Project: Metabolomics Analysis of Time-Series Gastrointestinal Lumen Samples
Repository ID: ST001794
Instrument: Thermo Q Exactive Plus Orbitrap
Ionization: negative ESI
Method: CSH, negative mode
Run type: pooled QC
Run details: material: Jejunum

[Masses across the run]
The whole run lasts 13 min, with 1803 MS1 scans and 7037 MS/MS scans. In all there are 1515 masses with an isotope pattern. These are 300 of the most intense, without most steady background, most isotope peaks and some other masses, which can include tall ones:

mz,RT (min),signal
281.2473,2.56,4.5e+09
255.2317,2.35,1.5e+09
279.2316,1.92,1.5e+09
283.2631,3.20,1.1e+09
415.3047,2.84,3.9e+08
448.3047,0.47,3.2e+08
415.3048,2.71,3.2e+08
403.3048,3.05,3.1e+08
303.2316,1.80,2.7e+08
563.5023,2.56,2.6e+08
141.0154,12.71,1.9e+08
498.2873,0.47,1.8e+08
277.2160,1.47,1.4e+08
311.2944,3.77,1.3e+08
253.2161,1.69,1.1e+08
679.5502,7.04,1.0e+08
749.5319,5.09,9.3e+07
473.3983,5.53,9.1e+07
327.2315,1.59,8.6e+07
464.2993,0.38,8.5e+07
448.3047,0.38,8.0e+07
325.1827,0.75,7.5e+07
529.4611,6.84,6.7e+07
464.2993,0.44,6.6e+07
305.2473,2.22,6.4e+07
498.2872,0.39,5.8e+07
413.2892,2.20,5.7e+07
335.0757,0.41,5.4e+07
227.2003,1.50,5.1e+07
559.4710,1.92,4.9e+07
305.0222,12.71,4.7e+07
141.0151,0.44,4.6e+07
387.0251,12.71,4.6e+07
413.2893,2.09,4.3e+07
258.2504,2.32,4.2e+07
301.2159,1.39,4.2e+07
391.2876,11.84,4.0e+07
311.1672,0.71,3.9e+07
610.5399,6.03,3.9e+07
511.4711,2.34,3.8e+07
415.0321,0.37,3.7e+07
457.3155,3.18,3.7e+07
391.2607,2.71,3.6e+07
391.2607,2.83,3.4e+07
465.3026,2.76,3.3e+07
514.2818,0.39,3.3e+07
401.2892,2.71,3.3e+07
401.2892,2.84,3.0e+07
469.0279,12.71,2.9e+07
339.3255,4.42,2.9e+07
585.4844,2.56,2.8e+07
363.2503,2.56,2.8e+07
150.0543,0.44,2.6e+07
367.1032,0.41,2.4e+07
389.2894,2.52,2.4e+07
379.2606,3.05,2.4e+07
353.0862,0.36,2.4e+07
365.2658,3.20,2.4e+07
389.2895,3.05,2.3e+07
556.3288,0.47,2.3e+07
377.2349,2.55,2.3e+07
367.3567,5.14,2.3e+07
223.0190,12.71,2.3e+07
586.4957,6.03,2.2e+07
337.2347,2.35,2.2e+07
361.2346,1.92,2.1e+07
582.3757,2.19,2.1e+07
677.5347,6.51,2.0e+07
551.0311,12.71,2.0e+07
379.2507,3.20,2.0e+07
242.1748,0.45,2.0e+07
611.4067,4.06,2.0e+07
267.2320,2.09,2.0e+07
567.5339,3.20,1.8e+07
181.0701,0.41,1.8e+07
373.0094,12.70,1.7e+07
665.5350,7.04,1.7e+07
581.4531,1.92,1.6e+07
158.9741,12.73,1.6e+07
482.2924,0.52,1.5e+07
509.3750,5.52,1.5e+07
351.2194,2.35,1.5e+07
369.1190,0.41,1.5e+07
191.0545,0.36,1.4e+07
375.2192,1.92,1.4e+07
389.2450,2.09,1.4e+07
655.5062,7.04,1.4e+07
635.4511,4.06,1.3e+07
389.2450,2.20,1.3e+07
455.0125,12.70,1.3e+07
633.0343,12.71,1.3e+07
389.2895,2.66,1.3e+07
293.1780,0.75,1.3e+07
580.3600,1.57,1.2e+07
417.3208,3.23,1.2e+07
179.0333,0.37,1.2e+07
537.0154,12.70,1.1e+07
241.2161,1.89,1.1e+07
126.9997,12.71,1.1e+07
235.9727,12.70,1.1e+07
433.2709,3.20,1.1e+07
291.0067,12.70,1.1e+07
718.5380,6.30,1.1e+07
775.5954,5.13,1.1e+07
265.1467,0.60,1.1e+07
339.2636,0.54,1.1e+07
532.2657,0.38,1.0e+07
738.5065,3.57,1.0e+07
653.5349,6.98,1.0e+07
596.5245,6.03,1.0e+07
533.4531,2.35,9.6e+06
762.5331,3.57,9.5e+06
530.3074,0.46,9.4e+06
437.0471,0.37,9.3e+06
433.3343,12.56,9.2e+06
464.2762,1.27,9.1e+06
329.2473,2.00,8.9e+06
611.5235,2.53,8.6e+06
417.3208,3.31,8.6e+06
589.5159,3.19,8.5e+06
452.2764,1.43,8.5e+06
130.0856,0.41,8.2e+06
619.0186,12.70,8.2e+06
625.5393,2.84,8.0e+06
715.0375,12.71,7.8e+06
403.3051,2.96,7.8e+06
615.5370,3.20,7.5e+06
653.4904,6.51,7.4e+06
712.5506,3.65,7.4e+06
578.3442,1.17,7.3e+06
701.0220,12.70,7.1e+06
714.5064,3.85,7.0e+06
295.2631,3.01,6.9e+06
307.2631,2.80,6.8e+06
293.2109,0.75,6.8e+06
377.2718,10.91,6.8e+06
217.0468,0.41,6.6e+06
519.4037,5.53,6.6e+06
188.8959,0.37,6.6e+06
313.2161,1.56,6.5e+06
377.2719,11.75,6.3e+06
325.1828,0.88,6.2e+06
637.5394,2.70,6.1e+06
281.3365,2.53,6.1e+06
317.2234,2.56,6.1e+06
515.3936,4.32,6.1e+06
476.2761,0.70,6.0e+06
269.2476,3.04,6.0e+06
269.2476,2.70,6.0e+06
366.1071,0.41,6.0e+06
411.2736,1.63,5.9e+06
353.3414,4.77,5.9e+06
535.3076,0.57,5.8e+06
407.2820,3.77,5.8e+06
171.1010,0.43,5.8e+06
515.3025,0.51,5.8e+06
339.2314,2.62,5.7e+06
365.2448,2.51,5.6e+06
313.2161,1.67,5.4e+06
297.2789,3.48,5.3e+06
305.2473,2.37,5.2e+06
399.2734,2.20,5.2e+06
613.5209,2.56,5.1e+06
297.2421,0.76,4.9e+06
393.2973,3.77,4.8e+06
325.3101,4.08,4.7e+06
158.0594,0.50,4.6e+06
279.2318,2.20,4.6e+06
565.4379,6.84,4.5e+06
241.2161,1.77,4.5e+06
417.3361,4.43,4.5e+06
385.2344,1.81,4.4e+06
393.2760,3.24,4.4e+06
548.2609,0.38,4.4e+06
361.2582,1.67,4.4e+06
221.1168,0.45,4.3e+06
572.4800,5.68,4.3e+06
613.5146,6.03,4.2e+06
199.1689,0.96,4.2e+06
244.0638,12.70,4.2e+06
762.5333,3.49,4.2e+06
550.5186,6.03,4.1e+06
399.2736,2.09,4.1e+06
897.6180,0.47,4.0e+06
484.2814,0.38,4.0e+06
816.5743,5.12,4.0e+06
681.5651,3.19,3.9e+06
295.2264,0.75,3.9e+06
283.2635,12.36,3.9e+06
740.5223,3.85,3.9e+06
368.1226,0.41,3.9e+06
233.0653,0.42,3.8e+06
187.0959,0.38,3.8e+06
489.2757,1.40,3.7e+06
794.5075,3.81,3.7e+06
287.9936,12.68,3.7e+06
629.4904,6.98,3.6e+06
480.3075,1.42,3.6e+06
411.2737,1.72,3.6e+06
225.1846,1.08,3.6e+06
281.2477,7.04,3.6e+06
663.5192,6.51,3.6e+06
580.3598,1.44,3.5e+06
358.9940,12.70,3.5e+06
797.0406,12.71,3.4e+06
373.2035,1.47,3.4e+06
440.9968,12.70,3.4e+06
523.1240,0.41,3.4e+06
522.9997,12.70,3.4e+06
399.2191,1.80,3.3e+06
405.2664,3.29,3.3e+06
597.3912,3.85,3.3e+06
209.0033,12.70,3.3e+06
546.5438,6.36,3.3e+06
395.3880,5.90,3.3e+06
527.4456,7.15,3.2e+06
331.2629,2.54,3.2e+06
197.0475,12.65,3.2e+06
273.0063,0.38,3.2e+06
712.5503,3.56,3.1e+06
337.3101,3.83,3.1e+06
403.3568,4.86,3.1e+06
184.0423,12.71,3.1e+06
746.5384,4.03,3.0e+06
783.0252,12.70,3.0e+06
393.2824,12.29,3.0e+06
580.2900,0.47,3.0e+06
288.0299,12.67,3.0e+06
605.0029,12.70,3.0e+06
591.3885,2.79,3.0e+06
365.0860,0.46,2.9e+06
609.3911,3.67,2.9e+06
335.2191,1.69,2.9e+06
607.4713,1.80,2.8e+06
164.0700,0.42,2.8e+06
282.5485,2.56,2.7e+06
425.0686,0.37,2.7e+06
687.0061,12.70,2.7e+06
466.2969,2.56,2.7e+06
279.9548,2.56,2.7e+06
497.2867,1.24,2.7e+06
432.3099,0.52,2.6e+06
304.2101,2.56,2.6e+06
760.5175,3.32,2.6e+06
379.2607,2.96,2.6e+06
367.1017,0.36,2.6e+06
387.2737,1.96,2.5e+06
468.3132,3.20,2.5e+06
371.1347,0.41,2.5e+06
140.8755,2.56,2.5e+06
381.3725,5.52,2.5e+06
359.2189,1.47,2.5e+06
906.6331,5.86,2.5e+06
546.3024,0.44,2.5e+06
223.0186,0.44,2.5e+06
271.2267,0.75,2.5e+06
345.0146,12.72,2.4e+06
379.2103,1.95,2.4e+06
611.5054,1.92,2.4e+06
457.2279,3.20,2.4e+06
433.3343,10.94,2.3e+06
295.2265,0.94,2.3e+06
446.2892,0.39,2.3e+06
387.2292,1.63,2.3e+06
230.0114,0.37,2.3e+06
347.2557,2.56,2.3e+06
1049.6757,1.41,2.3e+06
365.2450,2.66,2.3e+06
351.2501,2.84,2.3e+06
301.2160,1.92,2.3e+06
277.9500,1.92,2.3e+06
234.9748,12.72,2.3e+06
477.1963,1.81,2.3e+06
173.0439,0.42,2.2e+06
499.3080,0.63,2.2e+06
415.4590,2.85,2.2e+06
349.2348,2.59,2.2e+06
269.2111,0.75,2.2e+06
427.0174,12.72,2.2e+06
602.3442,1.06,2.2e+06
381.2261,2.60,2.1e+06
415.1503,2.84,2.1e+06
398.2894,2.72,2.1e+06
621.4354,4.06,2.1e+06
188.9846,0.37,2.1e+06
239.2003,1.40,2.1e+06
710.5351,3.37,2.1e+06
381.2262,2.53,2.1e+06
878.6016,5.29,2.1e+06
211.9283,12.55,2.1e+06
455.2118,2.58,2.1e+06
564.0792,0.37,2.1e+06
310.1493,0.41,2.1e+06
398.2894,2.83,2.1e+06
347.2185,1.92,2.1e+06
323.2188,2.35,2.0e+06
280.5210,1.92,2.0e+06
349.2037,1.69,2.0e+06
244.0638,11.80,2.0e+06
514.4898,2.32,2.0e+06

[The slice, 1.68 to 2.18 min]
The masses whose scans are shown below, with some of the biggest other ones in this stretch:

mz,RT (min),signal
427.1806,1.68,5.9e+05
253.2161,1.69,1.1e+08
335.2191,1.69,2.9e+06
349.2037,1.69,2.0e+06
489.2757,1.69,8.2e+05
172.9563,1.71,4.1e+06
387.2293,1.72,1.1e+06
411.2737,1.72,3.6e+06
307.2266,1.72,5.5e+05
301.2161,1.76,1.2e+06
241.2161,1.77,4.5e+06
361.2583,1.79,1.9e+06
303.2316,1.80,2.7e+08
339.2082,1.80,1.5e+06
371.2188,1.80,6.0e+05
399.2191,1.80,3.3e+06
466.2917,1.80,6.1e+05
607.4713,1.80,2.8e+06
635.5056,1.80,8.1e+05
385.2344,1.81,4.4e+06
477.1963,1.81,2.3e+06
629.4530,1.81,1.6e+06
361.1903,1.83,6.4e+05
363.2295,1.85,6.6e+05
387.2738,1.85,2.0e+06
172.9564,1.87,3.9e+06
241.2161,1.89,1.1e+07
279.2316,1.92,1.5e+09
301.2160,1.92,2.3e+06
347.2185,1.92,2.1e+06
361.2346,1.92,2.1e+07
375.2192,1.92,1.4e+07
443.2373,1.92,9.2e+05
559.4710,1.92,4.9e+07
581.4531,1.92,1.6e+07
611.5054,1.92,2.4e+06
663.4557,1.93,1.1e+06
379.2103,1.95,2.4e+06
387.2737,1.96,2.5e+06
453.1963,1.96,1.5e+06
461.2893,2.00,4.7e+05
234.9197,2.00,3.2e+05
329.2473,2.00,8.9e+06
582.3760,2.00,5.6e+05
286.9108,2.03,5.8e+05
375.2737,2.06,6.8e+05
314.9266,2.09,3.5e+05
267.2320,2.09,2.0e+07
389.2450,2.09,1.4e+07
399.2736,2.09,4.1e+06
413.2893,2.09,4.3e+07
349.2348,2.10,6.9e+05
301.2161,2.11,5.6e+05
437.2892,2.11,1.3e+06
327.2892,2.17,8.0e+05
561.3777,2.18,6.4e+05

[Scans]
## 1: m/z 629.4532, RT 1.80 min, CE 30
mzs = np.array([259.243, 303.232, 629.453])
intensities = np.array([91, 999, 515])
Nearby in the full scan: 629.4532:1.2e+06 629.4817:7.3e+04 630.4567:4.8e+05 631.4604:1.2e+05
Composition C40H62NaO4-; not identified further. This ion alone may not settle the call.
Assigned peaks:
m/z 303.232 C20H31O2-
m/z 629.453 C40H62NaO4- precursor

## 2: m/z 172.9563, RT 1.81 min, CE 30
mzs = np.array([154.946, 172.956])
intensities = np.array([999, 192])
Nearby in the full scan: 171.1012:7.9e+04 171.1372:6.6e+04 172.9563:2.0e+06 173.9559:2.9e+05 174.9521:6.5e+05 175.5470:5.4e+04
Composition C7H3Cl2O-; not identified further. May be an in-source fragment.

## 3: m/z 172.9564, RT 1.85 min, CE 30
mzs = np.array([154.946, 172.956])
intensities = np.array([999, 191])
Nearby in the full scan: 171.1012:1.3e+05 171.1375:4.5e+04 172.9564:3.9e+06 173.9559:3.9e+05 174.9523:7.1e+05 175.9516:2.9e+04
Composition C7H3Cl2O-; not identified further. May be an in-source fragment.

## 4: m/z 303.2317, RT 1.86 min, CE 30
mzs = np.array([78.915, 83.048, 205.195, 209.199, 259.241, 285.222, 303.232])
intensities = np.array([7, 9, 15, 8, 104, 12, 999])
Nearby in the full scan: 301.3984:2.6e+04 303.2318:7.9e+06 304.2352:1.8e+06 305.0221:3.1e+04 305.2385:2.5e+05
Composition C20H31O2-; not identified further.
Assigned peaks:
m/z 205.195 C15H25-
m/z 259.241 C19H31-
m/z 285.222 C20H29O-
m/z 303.232 C20H31O2- precursor

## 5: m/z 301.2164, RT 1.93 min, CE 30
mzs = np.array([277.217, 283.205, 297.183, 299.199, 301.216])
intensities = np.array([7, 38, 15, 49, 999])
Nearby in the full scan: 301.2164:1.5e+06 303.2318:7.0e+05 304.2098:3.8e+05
Best ion formula, uncertain: C20H29O2-. This scan alone may not settle the call.

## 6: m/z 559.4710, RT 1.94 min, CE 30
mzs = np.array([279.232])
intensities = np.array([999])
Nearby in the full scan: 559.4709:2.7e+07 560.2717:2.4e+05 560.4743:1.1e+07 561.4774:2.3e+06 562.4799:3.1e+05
Composition C36H63O4-; not identified further.
Assigned peaks:
m/z 279.232 C18H31O2-

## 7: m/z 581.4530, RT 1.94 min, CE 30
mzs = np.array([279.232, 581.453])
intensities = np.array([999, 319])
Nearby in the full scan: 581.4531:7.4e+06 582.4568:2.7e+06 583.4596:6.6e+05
[M+Na-2H]- of C36H64O4; a weak lead is FAHFA 36:3, CCCCCC=CCC=CCCCCCCCC(=O)OC(C=CCCCCCCCC)CCCCCCC(=O)O or something close to it. This ion alone may not settle the call.
Assigned peaks:
m/z 279.232 C18H31O2-
m/z 581.453 C36H62NaO4- precursor

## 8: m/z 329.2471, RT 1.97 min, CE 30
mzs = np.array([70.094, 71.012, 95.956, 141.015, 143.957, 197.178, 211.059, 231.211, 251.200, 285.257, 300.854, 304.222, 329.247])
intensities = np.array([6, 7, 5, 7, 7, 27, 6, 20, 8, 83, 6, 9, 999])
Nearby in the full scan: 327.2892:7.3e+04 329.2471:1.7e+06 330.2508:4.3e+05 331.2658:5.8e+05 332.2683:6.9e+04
C22H33O2-; most likely C22H34O2 as [M-H]-. No structure assigned. Likely class: Fatty Acyls.
Assigned peaks:
m/z 231.211 C17H27-
m/z 251.200 C16H27O2-
m/z 285.257 C21H33-
m/z 329.247 C22H33O2- precursor

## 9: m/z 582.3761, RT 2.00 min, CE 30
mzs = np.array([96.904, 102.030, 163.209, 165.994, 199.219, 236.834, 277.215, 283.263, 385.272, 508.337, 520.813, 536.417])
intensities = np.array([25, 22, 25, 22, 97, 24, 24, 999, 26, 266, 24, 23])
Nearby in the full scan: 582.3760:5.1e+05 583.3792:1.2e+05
[M+CH3COO]- of LPC 18:0, C26H54NO7P.
Assigned peaks:
m/z 283.263 C18H35O2-
m/z 508.337 C25H51NO7P-

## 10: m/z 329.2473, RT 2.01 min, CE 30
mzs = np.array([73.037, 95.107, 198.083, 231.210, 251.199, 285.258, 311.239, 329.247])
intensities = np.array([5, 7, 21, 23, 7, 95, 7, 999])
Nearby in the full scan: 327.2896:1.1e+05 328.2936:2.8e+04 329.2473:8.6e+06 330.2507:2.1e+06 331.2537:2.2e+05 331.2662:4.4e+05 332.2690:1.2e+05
Probably FA 22:5, C22H34O2, as [M-H]-.
Assigned peaks:
m/z 231.210 C17H27-
m/z 251.199 C16H27O2-
m/z 285.258 C21H33-
m/z 329.247 C22H33O2- precursor

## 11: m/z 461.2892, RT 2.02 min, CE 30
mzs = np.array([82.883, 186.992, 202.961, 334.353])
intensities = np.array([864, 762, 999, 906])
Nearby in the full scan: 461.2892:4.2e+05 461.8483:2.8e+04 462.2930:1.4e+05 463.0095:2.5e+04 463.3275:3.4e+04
Best ion formula, uncertain: C27H41O6-. Much of the strong signal is not assigned to this ion.

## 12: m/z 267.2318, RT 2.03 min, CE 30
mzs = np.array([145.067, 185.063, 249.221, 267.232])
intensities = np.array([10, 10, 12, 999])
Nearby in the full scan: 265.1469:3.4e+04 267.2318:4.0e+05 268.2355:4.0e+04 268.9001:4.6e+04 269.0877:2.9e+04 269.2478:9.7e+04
C17H31O2-; most likely C17H32O2 as [M-H]-. No structure assigned.

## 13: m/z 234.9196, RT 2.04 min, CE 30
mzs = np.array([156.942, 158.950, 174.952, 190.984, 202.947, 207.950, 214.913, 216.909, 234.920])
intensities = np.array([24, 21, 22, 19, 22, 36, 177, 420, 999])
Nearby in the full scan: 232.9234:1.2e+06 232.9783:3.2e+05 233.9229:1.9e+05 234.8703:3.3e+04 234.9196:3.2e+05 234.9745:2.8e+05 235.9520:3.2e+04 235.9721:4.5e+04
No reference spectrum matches. No formula scored well. Losses from the precursor: H2O to 216.909, HF to 214.913.

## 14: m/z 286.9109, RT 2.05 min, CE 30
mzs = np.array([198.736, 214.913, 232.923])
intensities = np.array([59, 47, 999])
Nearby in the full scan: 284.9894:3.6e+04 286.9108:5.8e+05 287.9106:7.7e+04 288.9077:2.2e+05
Reads as metal adduct ion.

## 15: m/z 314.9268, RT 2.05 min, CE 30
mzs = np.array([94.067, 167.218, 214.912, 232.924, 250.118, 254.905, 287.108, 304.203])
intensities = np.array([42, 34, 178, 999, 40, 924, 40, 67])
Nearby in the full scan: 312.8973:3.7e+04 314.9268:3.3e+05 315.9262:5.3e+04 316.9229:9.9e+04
Reads as inorganic or metal-containing ion.

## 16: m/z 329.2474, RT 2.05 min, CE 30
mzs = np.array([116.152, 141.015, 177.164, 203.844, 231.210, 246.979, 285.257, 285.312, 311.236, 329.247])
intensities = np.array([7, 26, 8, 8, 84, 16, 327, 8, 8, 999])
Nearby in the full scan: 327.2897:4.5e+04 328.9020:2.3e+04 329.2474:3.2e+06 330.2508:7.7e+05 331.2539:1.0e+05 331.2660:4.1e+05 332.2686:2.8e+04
Best ion formula, uncertain: C22H33O2-.
Assigned peaks:
m/z 231.210 C17H27-
m/z 285.257 C21H33-
m/z 329.247 C22H33O2- precursor

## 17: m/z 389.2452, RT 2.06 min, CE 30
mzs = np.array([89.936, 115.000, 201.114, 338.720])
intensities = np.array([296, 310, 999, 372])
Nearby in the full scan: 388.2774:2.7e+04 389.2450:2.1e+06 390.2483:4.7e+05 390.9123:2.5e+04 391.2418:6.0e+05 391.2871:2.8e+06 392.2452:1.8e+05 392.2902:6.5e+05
Best ion formula, uncertain: C23H29N6-.
Assigned peaks:
m/z 201.114 C11H13N4-

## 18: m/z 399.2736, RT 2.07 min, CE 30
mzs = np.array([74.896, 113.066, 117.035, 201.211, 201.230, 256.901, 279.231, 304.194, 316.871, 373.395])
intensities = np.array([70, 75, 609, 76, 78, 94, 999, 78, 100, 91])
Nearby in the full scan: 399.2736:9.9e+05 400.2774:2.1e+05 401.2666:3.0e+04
Tentatively the lipid MG 18:2 (C21H38O4, [M+HCOO]-).
Assigned peaks:
m/z 117.035 C8H5O-
m/z 279.231 C18H31O2-

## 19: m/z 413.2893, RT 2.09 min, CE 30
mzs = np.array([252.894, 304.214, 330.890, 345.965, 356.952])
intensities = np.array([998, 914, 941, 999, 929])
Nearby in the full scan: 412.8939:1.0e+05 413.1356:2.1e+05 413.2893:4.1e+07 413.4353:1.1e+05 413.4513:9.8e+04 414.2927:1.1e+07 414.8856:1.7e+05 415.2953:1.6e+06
Comes out with scan 18, and together they fit one molecule, C21H38O4, as [M+HCOO]- there and [M+CH3COO]- here. So this ion is probably C23H41O6-.

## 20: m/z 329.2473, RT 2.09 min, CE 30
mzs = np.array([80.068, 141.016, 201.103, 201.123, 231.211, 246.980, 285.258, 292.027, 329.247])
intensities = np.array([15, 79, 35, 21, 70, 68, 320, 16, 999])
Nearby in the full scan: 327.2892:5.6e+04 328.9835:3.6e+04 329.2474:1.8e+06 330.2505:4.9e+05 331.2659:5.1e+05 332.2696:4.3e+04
C22H33O2-; most likely C22H34O2 as [M-H]-. No structure assigned.
Assigned peaks:
m/z 231.211 C17H27-
m/z 285.258 C21H33-
m/z 329.247 C22H33O2- precursor

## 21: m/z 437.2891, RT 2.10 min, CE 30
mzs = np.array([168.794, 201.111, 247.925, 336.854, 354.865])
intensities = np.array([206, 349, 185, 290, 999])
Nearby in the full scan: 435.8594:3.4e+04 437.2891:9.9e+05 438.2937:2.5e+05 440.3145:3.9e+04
Best ion formula, uncertain: C25H41O6-. Much of the strong signal is not assigned to this ion.

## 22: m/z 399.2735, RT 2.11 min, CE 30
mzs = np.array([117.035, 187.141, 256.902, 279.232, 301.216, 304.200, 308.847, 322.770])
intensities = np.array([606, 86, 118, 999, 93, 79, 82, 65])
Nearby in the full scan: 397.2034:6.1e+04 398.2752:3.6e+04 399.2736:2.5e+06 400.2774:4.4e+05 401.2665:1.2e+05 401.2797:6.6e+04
Tentatively the lipid MG 18:2 (C21H38O4, [M+HCOO]-).
Assigned peaks:
m/z 117.035 C8H5O-
m/z 279.232 C18H31O2-
m/z 301.216 C20H29O2-

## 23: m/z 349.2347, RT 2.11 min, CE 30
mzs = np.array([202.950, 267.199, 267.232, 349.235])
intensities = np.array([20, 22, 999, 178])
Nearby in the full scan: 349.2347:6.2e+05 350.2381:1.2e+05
Appears at about the same time as scan 12, and the two masses fit one molecule, C17H32O2, as [M-H]- there and [M-H+CH3COONa]- here. That would make the ion C19H34NaO4-.
Assigned peaks:
m/z 267.232 C17H31O2-
m/z 349.235 C19H34NaO4- precursor

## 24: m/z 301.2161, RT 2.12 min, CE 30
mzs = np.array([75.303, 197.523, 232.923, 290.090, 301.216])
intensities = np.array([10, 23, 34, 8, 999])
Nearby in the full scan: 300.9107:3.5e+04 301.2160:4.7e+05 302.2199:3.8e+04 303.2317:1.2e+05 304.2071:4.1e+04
Composition C20H29O2-; not identified further. This scan alone may not settle the call.

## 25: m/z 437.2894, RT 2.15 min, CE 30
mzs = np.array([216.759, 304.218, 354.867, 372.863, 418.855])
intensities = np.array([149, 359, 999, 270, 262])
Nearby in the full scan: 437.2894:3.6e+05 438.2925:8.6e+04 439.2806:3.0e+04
Best ion formula, uncertain: C25H41O6-. Much of the strong signal is not assigned to this ion.

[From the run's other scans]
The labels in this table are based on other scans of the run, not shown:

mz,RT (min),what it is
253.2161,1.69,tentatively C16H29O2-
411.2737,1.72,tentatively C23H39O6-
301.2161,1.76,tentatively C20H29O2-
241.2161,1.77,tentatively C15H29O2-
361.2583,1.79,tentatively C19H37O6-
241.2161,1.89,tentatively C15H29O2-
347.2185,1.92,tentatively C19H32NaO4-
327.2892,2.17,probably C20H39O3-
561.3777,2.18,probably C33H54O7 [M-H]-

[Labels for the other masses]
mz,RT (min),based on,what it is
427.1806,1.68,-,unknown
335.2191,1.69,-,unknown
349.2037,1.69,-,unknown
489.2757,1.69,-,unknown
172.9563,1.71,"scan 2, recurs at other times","probably C7H3Cl2O- (perhaps background, or a peak's tail)"
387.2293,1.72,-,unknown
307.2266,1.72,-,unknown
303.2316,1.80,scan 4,"C20H31O2-, which with 339.2082, 371.2188, 385.2344, 607.4713 and 629.4530 fits [M-H]- of C20H32O2"
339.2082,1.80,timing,probably [M+Cl]- of the molecule that gives 303.2316 (C20H32O2)
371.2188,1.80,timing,probably [M-H+HCOONa]- of the molecule that gives 303.2316 (C20H32O2)
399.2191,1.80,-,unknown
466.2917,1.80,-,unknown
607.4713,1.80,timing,probably [2M-H]- of the molecule that gives 303.2316 (C20H32O2)
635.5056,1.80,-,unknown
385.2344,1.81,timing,probably [M-H+CH3COONa]- of the molecule that gives 303.2316 (C20H32O2)
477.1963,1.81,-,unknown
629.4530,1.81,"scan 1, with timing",probably [2M+Na-2H]- of the molecule that gives 303.2316 (C20H32O2)
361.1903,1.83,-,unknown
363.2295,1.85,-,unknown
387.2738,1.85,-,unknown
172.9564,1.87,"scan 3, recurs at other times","probably C7H3Cl2O- (perhaps background, or a peak's tail)"
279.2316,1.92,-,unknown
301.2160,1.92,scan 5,tentatively C20H29O2-
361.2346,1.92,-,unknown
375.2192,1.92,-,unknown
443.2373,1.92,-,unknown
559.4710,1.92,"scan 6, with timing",probably [M-H]- of the molecule that gives 581.4531 (tentatively FAHFA 36:3 or an isomer)
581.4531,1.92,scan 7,"tentatively FAHFA 36:3 or an isomer, C36H64O4 [M+Na-2H]-"
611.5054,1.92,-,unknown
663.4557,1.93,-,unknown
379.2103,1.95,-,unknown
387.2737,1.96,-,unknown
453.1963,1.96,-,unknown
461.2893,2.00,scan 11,tentatively C27H41O6- (the spectrum may be mixed)
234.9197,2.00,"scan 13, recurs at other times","unknown (perhaps background, or a peak's tail)"
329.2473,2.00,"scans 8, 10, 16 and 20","likely FA 22:5, C22H34O2 [M-H]-"
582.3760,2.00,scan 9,"LPC 18:0, C26H54NO7P [M+CH3COO]-"
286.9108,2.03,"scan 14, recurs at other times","probably a metal adduct ion (perhaps background, or a peak's tail)"
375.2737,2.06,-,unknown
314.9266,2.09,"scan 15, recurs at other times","probably an inorganic or metal-containing ion (perhaps background, or a peak's tail)"
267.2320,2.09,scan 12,probably C17H32O2 [M-H]-
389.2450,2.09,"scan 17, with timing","tentatively C23H29N6-, though it may just be [M+Cl]- of the molecule that gives 399.2736 (tentatively MG 18:2)"
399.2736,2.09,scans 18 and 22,"tentatively MG 18:2, C21H38O4 [M+HCOO]-"
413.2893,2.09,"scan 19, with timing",probably [M+CH3COO]- of the molecule that gives 399.2736 (tentatively MG 18:2)
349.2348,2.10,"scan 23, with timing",probably [M-H+CH3COONa]- of the molecule that gives 267.2320 (C17H32O2)
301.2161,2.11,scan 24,probably C20H29O2-
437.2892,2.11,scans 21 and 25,tentatively C25H41O6- (the spectrum may be mixed)

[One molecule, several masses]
- At 1.80 min, 6 masses probably come from one molecule, C20H32O2: 303.2316 [M-H]-, 339.2082 [M+Cl]-, 371.2188 [M-H+HCOONa]-, 385.2344 [M-H+CH3COONa]-, 607.4713 [2M-H]- and 629.4530 [2M+Na-2H]-.
- At 1.92 min, 2 masses probably come from one molecule, tentatively FAHFA 36:3 or an isomer (C36H64O4): 581.4531 [M+Na-2H]- and 559.4710 [M-H]-.
- At 2.09 min, 2 masses probably come from one molecule, tentatively MG 18:2 (C21H38O4): 399.2736 [M+HCOO]- and 413.2893 [M+CH3COO]-.
- At 2.09 min, 2 masses probably come from one molecule, C17H32O2: 267.2320 [M-H]- and 349.2348 [M-H+CH3COONa]-.